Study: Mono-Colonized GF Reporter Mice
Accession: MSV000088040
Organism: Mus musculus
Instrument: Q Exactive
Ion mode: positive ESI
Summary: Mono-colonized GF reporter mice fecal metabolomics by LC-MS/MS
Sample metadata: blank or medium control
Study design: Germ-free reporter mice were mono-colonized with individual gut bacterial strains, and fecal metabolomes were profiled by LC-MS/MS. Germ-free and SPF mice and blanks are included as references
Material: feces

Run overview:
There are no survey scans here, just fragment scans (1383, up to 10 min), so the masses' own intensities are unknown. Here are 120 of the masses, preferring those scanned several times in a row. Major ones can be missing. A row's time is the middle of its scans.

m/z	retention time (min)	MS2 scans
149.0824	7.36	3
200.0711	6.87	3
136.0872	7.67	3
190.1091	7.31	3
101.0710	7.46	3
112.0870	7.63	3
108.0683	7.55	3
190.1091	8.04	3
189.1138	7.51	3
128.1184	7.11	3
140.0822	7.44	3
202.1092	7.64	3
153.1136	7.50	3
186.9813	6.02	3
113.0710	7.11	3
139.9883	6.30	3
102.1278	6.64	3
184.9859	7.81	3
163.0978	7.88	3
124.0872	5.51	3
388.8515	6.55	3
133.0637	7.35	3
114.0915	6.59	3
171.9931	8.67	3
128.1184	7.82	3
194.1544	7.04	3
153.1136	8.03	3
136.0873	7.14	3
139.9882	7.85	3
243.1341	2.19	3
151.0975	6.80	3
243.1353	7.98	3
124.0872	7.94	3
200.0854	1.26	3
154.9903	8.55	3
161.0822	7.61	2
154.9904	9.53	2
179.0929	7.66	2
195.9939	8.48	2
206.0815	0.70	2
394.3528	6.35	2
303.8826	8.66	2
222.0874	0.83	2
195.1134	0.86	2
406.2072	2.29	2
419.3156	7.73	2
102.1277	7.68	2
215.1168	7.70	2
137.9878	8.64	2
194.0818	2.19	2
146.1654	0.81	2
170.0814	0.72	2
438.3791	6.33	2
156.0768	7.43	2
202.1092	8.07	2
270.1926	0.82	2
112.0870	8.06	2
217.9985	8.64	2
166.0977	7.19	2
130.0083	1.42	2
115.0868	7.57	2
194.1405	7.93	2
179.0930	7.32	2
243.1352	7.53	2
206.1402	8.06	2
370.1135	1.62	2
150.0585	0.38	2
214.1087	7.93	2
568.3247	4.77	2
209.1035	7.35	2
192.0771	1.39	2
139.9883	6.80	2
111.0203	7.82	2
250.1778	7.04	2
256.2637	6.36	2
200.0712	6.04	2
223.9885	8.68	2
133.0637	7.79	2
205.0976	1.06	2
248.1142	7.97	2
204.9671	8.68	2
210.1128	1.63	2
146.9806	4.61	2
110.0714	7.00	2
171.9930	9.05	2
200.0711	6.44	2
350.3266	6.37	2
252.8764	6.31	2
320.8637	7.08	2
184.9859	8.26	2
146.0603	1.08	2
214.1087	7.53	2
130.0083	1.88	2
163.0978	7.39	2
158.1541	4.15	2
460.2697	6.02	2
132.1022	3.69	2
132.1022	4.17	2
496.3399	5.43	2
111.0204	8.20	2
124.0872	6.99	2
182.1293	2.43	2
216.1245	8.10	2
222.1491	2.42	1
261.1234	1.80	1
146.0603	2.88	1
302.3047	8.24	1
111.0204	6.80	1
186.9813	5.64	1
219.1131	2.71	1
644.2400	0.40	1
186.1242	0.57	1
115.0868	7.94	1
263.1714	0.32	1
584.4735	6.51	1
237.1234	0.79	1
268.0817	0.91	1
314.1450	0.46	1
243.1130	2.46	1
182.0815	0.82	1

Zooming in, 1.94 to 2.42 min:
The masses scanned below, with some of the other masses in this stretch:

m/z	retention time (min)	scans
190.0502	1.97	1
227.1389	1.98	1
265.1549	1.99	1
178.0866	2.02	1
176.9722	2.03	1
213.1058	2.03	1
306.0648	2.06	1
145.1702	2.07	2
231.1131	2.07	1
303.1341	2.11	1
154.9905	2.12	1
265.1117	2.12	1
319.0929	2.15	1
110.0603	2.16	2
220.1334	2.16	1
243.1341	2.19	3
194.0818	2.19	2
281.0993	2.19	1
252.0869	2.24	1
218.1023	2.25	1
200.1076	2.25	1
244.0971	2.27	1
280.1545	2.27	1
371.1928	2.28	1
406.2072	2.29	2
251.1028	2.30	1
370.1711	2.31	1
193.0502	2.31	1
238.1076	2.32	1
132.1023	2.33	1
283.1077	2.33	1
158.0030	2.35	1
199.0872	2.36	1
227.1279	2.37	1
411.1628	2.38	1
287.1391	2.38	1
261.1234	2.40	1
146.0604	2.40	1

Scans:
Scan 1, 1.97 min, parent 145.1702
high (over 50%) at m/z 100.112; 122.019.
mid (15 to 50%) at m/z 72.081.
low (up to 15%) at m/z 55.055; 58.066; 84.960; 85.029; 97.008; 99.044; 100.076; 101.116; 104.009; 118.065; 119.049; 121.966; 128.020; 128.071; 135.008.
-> Ion C8H21N2+, likely [M+H]+ of C8H20N2; structure open. Estimated probability 0.92. Class: Organonitrogen compounds.
Peaks:
  55.055: C4H7+
  58.066: C3H8N+ loss of C5H13N
  72.081: C4H10N+ loss of C4H11N
  100.112: C6H14N+ loss of C2H7N

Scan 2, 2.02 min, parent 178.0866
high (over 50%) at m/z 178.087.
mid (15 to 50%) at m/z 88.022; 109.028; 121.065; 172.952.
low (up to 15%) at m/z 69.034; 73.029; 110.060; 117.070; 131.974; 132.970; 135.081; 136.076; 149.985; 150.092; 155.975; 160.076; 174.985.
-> Tentative composition C10H12NO2+. Estimated probability 0.88.
Peaks:
  69.034: C4H5O+
  73.029: C3H5O2+
  109.028: C6H5O2+ loss of C4H7N
  110.060: C6H8NO+ loss of C4H4O
  117.070: C9H9+ loss of CH3NO2
  121.065: C8H9O+ loss of C2H3NO
  135.081: C9H11O+ loss of HNCO
  136.076: C8H10NO+ loss of C2H2O
  150.092: C9H12NO+ loss of CO
  160.076: C10H10NO+ loss of H2O
  178.087: C10H12NO2+ precursor

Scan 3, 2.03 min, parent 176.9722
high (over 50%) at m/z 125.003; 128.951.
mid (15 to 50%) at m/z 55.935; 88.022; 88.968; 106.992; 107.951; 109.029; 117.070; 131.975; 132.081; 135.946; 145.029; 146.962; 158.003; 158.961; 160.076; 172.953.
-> Likely inorganic or metal-containing ion. Estimated probability 0.80.

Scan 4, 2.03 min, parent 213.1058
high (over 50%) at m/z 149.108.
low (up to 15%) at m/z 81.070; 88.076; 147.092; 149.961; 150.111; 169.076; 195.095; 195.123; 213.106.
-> Ion C10H17N2OS+, likely [M+H]+ of C10H16N2OS; structure open. Estimated probability 0.97.
Peaks:
  88.076: C4H10NO+
  147.092: C9H11N2+
  149.108: C9H13N2+ loss of CH4OS
  195.095: C10H15N2S+ loss of H2O
  213.106: C10H17N2OS+ precursor

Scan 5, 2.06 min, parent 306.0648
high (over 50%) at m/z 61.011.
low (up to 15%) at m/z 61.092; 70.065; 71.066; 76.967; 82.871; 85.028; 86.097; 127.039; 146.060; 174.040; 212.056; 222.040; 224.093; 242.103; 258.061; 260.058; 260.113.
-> Ion C11H16NO7S+; neutral C11H15NO7S, RDBE 5; structure open.
Peaks:
  61.011: C2H5S+
  70.065: C4H8N+
  85.028: C4H5O2+
  86.097: C5H12N+
  127.039: C6H7O3+
  146.060: C9H8NO+
  174.040: C6H8NO5+
  212.056: C9H10NO5+ loss of C2H6O2S
  222.040: C10H8NO5+
  224.093: C11H14NO4+ loss of H2O3S
  242.103: C11H16NO5+ loss of O2S
  258.061: C10H12NO7+ loss of CH4S
  260.058: C10H14NO5S+ loss of CH2O2

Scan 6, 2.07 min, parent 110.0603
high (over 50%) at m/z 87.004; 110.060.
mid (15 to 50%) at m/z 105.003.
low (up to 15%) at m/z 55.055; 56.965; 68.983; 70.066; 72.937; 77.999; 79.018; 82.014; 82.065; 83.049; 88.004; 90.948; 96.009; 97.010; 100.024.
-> Composition C6H8NO+; not identified further. A better scan would help confirm this. Much of the strong signal is not assigned to this ion.

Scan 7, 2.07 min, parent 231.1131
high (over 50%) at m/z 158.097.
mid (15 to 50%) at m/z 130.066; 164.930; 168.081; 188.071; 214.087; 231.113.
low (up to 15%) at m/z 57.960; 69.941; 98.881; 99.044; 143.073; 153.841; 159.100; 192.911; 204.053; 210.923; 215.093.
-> Likely Tetrahydroharman-3-carboxylic acid, CC1NC(C(=O)O)Cc2c1[nH]c1ccccc21 (C13H14N2O2, [M+H]+). Estimated probability 0.71.
Ranked candidates for C13H14N2O2 [M+H]+:
  0.71 Tetrahydroharman-3-carboxylic acid, CC1NC(C(=O)O)Cc2c1[nH]c1ccccc21
  0.29 none of these
Peaks:
  99.044: C5H7O2+
  130.066: C9H8N+ indolylmethyl (quinolinium)
  158.097: C11H12N+ loss of C2H3NO2
  168.081: C12H10N+ loss of CH5NO2
  188.071: C11H10NO2+ loss of C2H5N
  214.087: C13H12NO2+ loss of NH3
  231.113: C13H15N2O2+ precursor

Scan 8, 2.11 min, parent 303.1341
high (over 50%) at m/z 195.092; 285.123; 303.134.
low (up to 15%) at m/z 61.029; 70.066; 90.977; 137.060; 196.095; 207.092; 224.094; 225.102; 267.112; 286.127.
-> [M+H]+ of C16H18N2O4; best candidate, uncertain: Aspergillspin B, OCC(O)C(O)CC(O)c1nccc2c1[nH]c1ccccc12. Estimated probability 0.61.
Ranked candidates for C16H18N2O4 [M+H]+:
  0.61 Aspergillspin B, OCC(O)C(O)CC(O)c1nccc2c1[nH]c1ccccc12
  0.39 none of these
Peaks:
  137.060: C8H9O2+
  195.092: C13H11N2+
  207.092: C14H11N2+
  225.102: C14H13N2O+ loss of C2H6O3
  267.112: C16H15N2O2+ loss of 2 H2O
  285.123: C16H17N2O3+ loss of H2O
  303.134: C16H19N2O4+ precursor

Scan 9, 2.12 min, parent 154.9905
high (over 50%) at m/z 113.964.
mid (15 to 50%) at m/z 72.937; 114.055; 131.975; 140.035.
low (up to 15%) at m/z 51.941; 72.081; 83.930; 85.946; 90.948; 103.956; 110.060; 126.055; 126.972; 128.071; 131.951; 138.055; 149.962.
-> Reads as iron adduct ion (FeC4H7N2O+). Estimated probability 0.97.

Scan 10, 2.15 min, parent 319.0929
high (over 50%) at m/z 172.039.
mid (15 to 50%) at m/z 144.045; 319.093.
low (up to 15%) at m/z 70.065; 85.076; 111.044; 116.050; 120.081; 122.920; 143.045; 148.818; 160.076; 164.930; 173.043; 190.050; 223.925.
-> Ion C15H15N2O6+, likely [M+H]+ of C15H14N2O6; structure open. Estimated probability 0.94. Class: Carboxylic acids and derivatives.
Ranked candidates for C15H14N2O6 [M+H]+:
  0.12 N#CC(=Cc1ccc(O)cc1)C(=O)NC(CCC(=O)O)C(=O)O (in silico)
  0.07 O=C(O)CCC(NC(=O)c1cc(=O)[nH]c2ccccc12)C(=O)O (in silico)
  0.81 none of these
Peaks:
  70.065: C4H8N+
  85.076: C4H9N2+
  111.044: C6H7O2+
  116.050: C8H6N+
  120.081: C8H10N+
  143.045: C5H7N2O3+
  144.045: C9H6NO+
  160.076: C10H10NO+
  172.039: C10H6NO2+
  190.050: C10H8NO3+
  319.093: C15H15N2O6+ precursor

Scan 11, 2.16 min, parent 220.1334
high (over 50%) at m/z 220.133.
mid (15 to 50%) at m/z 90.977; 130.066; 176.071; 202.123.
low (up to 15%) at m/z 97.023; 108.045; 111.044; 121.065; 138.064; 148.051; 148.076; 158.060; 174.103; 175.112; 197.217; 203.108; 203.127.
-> Tentative composition C13H18NO2+. Estimated probability 0.90.
Peaks:
  108.045: C6H6NO+
  111.044: C6H7O2+
  121.065: C8H9O+ loss of C5H9NO
  130.066: C9H8N+ loss of C4H10O2
  148.051: C9H8O2+•
  148.076: C9H10NO+ loss of C4H8O
  158.060: C10H8NO+
  175.112: C12H15O+ loss of CH3NO
  176.071: C10H10NO2+ loss of C3H8
  202.123: C13H16NO+ loss of H2O
  203.108: C13H15O2+ loss of NH3
  220.133: C13H18NO2+ precursor

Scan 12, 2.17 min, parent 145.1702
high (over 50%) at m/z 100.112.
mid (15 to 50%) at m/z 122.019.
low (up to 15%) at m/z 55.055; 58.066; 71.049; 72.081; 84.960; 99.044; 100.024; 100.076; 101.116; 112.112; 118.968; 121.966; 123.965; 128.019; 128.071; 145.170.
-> Ion C8H21N2+, likely [M+H]+ of C8H20N2; structure open. Estimated probability 0.93. Class: Organonitrogen compounds.
Peaks:
  58.066: C3H8N+ loss of C5H13N
  72.081: C4H10N+ loss of C4H11N
  100.112: C6H14N+ loss of C2H7N
  145.170: C8H21N2+ precursor

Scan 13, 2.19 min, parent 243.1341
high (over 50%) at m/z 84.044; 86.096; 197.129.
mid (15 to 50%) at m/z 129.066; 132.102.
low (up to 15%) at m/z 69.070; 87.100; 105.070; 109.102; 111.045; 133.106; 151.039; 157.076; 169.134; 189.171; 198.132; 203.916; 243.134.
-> Ion C11H19N2O4+, likely [M+H]+ of C11H18N2O4; structure open. Estimated probability 0.82. Class: Carboxylic acids and derivatives.
Ranked candidates for C11H18N2O4 [M+H]+:
  0.07 3-(5-butan-2-yl-3,6-dioxopiperazin-2-yl)propanoic acid, CCC(C)C1NC(=O)C(CCC(=O)O)NC1=O
  0.06 PyroglutamylIsoleucine, CCC(C)C(NC(=O)C1CCC(=O)N1)C(=O)O
  0.05 Pyroglutamylleucine, CC(C)CC(NC(=O)C1CCC(=O)N1)C(=O)O
  0.82 none of these
Peaks:
  69.070: C5H9+
  84.044: C4H6NO+
  86.096: C5H12N+
  105.070: C8H9+
  129.066: C5H9N2O2+
  132.102: C6H14NO2+
  151.039: C8H7O3+
  197.129: C10H17N2O2+ loss of CH2O2
  243.134: C11H19N2O4+ precursor

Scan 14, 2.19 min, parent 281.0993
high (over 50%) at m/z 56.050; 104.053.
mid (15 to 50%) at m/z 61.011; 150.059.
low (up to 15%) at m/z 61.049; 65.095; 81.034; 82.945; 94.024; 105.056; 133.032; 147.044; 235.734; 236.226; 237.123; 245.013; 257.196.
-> [M+H]+ of C10H20N2O3S2; probably H-met-met-oh, CSCCC(N)C(=O)NC(CCSC)C(=O)O or a near isomer. Estimated probability 0.76. Class: Carboxylic acids and derivatives.
Peaks:
  56.050: C3H6N+
  61.011: C2H5S+
  81.034: C5H5O+
  104.053: C4H10NS+
  133.032: C5H9O2S+
  147.044: C9H7O2+
  150.059: C5H12NO2S+

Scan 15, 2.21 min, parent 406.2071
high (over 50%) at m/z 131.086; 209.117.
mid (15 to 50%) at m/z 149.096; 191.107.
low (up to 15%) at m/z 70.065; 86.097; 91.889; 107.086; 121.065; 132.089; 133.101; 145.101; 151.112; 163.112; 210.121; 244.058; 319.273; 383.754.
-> Ion C18H32NO9+, likely [M+NH4]+ of C18H28O9; structure open. Estimated probability 0.96. Class: Fatty Acyls.
Ranked candidates for C18H28O9 [M+NH4]+:
  0.14 CC=CC(CC1C(=O)CCC1CC(=O)O)OC1OC(CO)C(O)C(O)C1O
  0.14 beta-Glucopyranosyl-11-hydroxyjasmonic acid, CC(C=CCC1C(=O)CCC1CC(=O)O)OC1OC(CO)C(O)C(O)C1O
  0.09 O=C(O)CC1CCC(=O)C1CCC=CCOC1OC(CO)C(O)C(O)C1O
  0.05 O=C(O)CC1CCC(=O)C1CC=CCCOC1C(CO)OC(O)C(O)C1O
  0.58 none of these
Peaks:
  107.086: C8H11+
  121.065: C8H9O+
  131.086: C10H11+
  133.101: C10H13+
  145.101: C11H13+
  149.096: C10H13O+
  151.112: C10H15O+
  163.112: C11H15O+
  191.107: C12H15O2+
  209.117: C12H17O3+

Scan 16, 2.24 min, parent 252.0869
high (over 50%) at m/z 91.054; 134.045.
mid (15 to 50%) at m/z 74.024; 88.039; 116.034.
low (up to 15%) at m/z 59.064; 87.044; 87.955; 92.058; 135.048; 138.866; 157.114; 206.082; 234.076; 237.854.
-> Neutral formula C12H13NO5 ([M+H]+); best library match Phenylacetylaspartic acid, SMILES O=C(O)CC(NC(=O)Cc1ccccc1)C(=O)O. Regioisomers cannot be ruled out by MS2. Compound class: Organic acids and derivatives > Carboxylic acids and derivatives.
Peaks:
  74.024: C2H4NO2+
  88.039: C3H6NO2+
  91.054: C7H7+ benzyl/tropylium
  116.034: C4H6NO3+
  134.045: C4H8NO4+
  206.082: C11H12NO3+ loss of CH2O2
  234.076: C12H12NO4+ loss of H2O

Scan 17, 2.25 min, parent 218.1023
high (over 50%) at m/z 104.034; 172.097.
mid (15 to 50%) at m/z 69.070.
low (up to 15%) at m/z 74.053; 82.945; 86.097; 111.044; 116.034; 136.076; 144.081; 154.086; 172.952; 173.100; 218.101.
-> Ion C9H16NO5+, likely [M+H]+ of C9H15NO5; structure open. Estimated probability 0.97. Class: Carboxylic acids and derivatives.
Ranked candidates for C9H15NO5 [M+H]+:
  0.19 2-[(2-carboxyacetyl)amino]-3-methylpentanoic acid, CCC(C)C(NC(=O)CC(=O)O)C(=O)O (in silico)
  0.81 none of these
Peaks:
  69.070: C5H9+
  86.097: C5H12N+
  104.034: C3H6NO3+
  111.044: C6H7O2+
  116.034: C4H6NO3+
  136.076: C8H10NO+
  154.086: C8H12NO2+ loss of CH2O2 + H2O
  172.097: C8H14NO3+ loss of CH2O2
  218.101: C9H16NO5+ precursor

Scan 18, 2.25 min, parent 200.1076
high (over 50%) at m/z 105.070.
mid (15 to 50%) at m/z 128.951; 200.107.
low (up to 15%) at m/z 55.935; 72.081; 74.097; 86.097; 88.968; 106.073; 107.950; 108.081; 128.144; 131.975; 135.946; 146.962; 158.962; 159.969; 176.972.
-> Tentative composition C13H14NO+. Estimated probability 0.73.
Peaks:
  105.070: C8H9+ loss of C5H5NO
  200.107: C13H14NO+ precursor

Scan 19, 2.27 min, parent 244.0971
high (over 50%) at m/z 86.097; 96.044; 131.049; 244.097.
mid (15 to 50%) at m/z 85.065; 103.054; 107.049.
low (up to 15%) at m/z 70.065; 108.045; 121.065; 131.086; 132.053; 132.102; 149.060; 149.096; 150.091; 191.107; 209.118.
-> Tentative composition C14H14NO3+. Estimated probability 0.86.
Peaks:
  70.065: C4H8N+
  85.065: C5H9O+
  96.044: C5H6NO+
  103.054: C8H7+
  107.049: C7H7O+
  108.045: C6H6NO+
  121.065: C8H9O+
  131.049: C9H7O+
  131.086: C10H11+
  149.060: C9H9O2+ loss of C5H5NO
  244.097: C14H14NO3+ precursor

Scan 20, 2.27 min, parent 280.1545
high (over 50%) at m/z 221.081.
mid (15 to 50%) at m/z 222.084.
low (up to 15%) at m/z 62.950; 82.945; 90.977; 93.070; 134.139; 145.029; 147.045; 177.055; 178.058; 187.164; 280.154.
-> Likely Feruloylcholine, COc1cc(C=CC(=O)OCC[N+](C)(C)C)ccc1O (C15H22NO4, [M]+). Estimated probability 0.74. Class: Cinnamic acids and derivatives.
Ranked candidates for C15H22NO4 [M]+:
  0.74 Feruloylcholine, COc1cc(C=CC(=O)OCC[N+](C)(C)C)ccc1O
  0.05 COc1ccc(C=CC(=O)OCC[N+](C)(C)C)cc1O
  0.21 none of these
Peaks:
  145.029: C9H5O2+
  177.055: C10H9O3+ feruloyl acylium
  221.081: C12H13O4+ loss of C3H9N
  280.154: C15H22NO4+ precursor

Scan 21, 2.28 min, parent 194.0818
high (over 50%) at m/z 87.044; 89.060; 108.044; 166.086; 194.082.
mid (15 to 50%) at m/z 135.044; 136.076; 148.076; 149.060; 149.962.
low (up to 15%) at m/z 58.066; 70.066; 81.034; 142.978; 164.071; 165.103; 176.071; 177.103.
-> Composition C10H12NO3+; not identified further. Estimated probability 0.91.
Peaks:
  58.066: C3H8N+
  70.066: C4H8N+
  81.034: C5H5O+
  87.044: C4H7O2+
  89.060: C4H9O2+
  108.044: C6H6NO+ loss of C4H6O2
  135.044: C8H7O2+ loss of C2H5NO
  136.076: C8H10NO+ loss of C2H2O2
  148.076: C9H10NO+ loss of CH2O2
  149.060: C9H9O2+ loss of CH3NO
  164.071: C9H10NO2+ loss of CH2O
  166.086: C9H12NO2+ loss of CO
  176.071: C10H10NO2+ loss of H2O
  194.082: C10H12NO3+ precursor

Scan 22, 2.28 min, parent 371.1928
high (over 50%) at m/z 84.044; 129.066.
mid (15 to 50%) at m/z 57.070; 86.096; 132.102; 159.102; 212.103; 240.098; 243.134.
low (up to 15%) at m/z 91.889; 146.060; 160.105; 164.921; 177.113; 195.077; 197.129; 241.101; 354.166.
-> Ion C16H27N4O6+, likely [M+H]+ of C16H26N4O6; structure open. Estimated probability 0.79.
Ranked candidates for C16H26N4O6 [M+H]+:
  0.09 CC(C)CC(NC(=O)C(CCC(N)=O)NC(=O)C1CCC(=O)N1)C(=O)O (in silico)
  0.03 CCC(C)C(NC(=O)C(CCC(N)=O)NC(=O)C1CCC(=O)N1)C(=O)O (in silico)
  0.88 none of these
Peaks:
  57.070: C4H9+
  84.044: C4H6NO+
  86.096: C5H12N+
  129.066: C5H9N2O2+
  132.102: C6H14NO2+
  146.060: C9H8NO+
  159.102: C8H15O3+
  177.113: C8H17O4+
  195.077: C9H11N2O3+
  197.129: C10H17N2O2+
  212.103: C9H14N3O3+
  240.098: C10H14N3O4+
  243.134: C11H19N2O4+
  354.166: C16H24N3O6+ loss of NH3

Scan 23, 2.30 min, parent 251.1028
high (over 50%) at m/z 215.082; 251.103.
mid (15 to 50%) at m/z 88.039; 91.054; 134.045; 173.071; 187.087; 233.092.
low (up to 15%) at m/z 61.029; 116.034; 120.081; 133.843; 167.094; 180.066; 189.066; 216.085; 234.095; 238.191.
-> Ion C12H15N2O4+, likely [M+H]+ of C12H14N2O4; structure open. Estimated probability 0.72.
Peaks:
  61.029: C2H5O2+
  88.039: C3H6NO2+
  91.054: C7H7+
  116.034: C4H6NO3+
  120.081: C8H10N+
  134.045: C4H8NO4+
  173.071: C10H9N2O+ loss of C2H6O3
  180.066: C9H10NO3+ loss of C3H5NO
  187.087: C11H11N2O+ loss of CH2O2 + H2O
  189.066: C10H9N2O2+ loss of C2H6O2
  215.082: C12H11N2O2+ loss of 2 H2O
  233.092: C12H13N2O3+ loss of H2O
  251.103: C12H15N2O4+ precursor

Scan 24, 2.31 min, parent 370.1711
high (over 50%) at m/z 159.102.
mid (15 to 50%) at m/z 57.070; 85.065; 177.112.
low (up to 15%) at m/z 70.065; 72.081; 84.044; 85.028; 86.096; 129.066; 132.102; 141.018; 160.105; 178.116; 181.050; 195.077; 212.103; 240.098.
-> Ion C14H28NO10+, likely [M+NH4]+ of C14H24O10; structure open. Estimated probability 0.96.
Peaks:
  57.070: C4H9+
  85.028: C4H5O2+
  85.065: C5H9O+
  141.018: C6H5O4+
  159.102: C8H15O3+
  177.112: C8H17O4+

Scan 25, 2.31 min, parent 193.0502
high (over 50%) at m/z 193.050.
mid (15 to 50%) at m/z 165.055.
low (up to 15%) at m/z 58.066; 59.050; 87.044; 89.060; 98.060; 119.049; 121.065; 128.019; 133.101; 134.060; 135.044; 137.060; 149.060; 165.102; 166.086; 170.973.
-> Tentative composition C10H9O4+. May be an in-source fragment.

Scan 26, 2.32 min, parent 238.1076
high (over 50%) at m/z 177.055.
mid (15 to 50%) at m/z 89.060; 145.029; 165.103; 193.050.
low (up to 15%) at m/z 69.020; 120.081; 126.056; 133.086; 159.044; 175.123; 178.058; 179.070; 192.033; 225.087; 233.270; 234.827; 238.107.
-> Composition C12H16NO4+; not identified further. Estimated probability 0.99. Class: Cinnamic acids and derivatives.
Peaks:
  89.060: C4H9O2+
  120.081: C8H10N+
  126.056: C6H8NO2+
  133.086: C6H13O3+
  145.029: C9H5O2+
  159.044: C10H7O2+
  177.055: C10H9O3+ loss of C2H7NO
  179.070: C10H11O3+ loss of C2H5NO
  193.050: C10H9O4+ loss of C2H7N
  238.107: C12H16NO4+ precursor

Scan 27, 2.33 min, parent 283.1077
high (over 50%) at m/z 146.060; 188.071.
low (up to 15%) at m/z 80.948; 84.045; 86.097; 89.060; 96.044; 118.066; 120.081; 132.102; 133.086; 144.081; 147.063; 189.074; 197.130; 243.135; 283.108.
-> Composition C16H15N2O3+; not identified further. A better scan would help confirm this. Estimated probability 0.92.
Ranked candidates for C16H15N2O3 [M]+:
  0.18 O=C(O)C(Cc1c[nH]c2ccccc12)[n+]1cccc(O)c1 (in silico)
  0.82 none of these
Peaks:
  96.044: C5H6NO+
  118.066: C8H8N+
  144.081: C10H10N+
  146.060: C9H8NO+
  188.071: C11H10NO2+ loss of C5H5NO
  283.108: C16H15N2O3+ precursor

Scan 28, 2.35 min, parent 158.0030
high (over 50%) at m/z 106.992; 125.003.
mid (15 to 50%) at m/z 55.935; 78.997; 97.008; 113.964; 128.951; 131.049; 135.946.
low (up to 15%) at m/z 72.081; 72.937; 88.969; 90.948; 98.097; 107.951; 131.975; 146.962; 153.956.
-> Reads as iron adduct ion (FeC5H10O2+). A better scan would help confirm this. Estimated probability 0.95.

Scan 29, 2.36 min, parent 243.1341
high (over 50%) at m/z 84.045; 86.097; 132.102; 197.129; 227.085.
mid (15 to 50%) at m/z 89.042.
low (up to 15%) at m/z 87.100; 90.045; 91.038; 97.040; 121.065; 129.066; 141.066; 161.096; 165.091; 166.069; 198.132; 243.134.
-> Tentative composition C11H19N2O4+. Estimated probability 0.83.
Ranked candidates for C11H18N2O4 [M+H]+:
  0.06 CC(C)CC1NC(=O)C(CCC(=O)O)NC1=O
  0.04 Pyroglutamylleucine, CC(C)CC(NC(=O)C1CCC(=O)N1)C(=O)O
  0.90 none of these
Peaks:
  84.045: C4H6NO+
  86.097: C5H12N+
  129.066: C5H9N2O2+
  132.102: C6H14NO2+
  141.066: C6H9N2O2+
  197.129: C10H17N2O2+ loss of CH2O2
  243.134: C11H19N2O4+ precursor

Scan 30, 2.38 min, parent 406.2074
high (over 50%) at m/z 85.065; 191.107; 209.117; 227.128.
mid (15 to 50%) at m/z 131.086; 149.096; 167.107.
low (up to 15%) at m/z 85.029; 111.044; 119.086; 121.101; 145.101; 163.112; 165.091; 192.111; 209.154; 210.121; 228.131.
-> Neutral formula C18H28O9 ([M+NH4]+); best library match 12:4+3O fatty acyl hexoside, SMILES O=C(O)CC1CCC(=O)C1CC=CCCOC1OC(CO)C(O)C(O)C1O. No standard was run, so an isomer is possible. Class: Lipids and lipid-like molecules / Fatty Acyls.
Peaks:
  85.029: C4H5O2+
  85.065: C5H9O+
  111.044: C6H7O2+
  119.086: C9H11+
  121.101: C9H13+
  131.086: C10H11+
  145.101: C11H13+
  149.096: C10H13O+
  163.112: C11H15O+
  165.091: C10H13O2+
  167.107: C10H15O2+
  191.107: C12H15O2+
  209.117: C12H17O3+
  227.128: C12H19O4+

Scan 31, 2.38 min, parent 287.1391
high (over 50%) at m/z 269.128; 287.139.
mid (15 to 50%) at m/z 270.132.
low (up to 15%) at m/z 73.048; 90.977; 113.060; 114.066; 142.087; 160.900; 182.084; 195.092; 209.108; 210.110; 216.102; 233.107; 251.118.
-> Ion C16H19N2O3+, likely [M+H]+ of C16H18N2O3; structure open. Estimated probability 0.95.
Ranked candidates for C16H18N2O3 [M+H]+:
  0.11 OCC(O)C(O)CCc1nccc2c1[nH]c1ccccc12 (in silico)
  0.89 none of these
Peaks:
  209.108: C14H13N2+ loss of C2H6O3
  251.118: C16H15N2O+ loss of 2 H2O
  269.128: C16H17N2O2+ loss of H2O
  287.139: C16H19N2O3+ precursor

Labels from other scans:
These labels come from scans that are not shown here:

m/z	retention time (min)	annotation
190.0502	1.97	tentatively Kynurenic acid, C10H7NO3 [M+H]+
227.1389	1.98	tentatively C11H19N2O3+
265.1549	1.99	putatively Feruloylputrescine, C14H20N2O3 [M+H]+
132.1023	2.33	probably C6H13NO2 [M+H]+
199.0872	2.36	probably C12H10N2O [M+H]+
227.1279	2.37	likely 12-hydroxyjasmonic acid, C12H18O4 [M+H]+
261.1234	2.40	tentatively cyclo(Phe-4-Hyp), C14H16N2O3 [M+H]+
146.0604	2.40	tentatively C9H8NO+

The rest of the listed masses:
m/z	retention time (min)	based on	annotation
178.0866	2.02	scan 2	tentatively C10H12NO2+
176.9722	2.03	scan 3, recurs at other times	probably an inorganic or metal-containing ion (perhaps background, or a peak's tail)
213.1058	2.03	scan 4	probably C10H16N2OS [M+H]+
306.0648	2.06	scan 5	C11H16NO7S+
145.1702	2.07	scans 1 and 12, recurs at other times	probably C8H20N2 [M+H]+ (perhaps background, or a peak's tail)
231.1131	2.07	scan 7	likely Tetrahydroharman-3-carboxylic acid, C13H14N2O2 [M+H]+
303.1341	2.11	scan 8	tentatively Aspergillspin B, C16H18N2O4 [M+H]+
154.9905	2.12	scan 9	probably an iron adduct ion
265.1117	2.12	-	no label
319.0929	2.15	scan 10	probably C15H14N2O6 [M+H]+
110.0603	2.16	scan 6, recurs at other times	probably C6H8NO+ (the spectrum may be mixed) (perhaps background, or a peak's tail)
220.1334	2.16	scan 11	tentatively C13H18NO2+
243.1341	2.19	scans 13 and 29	probably C11H18N2O4 [M+H]+
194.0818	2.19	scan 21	C10H12NO3+
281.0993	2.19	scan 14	likely H-met-met-oh or an isomer, C10H20N2O3S2 [M+H]+
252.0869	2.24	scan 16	putatively Phenylacetylaspartic acid, C12H13NO5 [M+H]+
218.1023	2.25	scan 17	probably C9H15NO5 [M+H]+
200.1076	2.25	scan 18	tentatively C13H14NO+
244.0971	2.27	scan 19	tentatively C14H14NO3+
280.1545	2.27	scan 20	likely Feruloylcholine, C15H22NO4 [M]+
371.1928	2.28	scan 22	probably C16H26N4O6 [M+H]+
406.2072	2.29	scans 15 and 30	putatively 12:4+3O fatty acyl hexoside or an isomer, C18H28O9 [M+NH4]+
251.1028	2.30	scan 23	probably C12H14N2O4 [M+H]+
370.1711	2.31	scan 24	probably C14H24O10 [M+NH4]+
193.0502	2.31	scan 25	tentatively C10H9O4+
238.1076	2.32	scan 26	C12H16NO4+
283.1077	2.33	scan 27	probably C16H15N2O3+
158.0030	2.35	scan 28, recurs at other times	probably an iron adduct ion (perhaps background, or a peak's tail)
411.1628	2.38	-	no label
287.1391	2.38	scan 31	probably C16H18N2O3 [M+H]+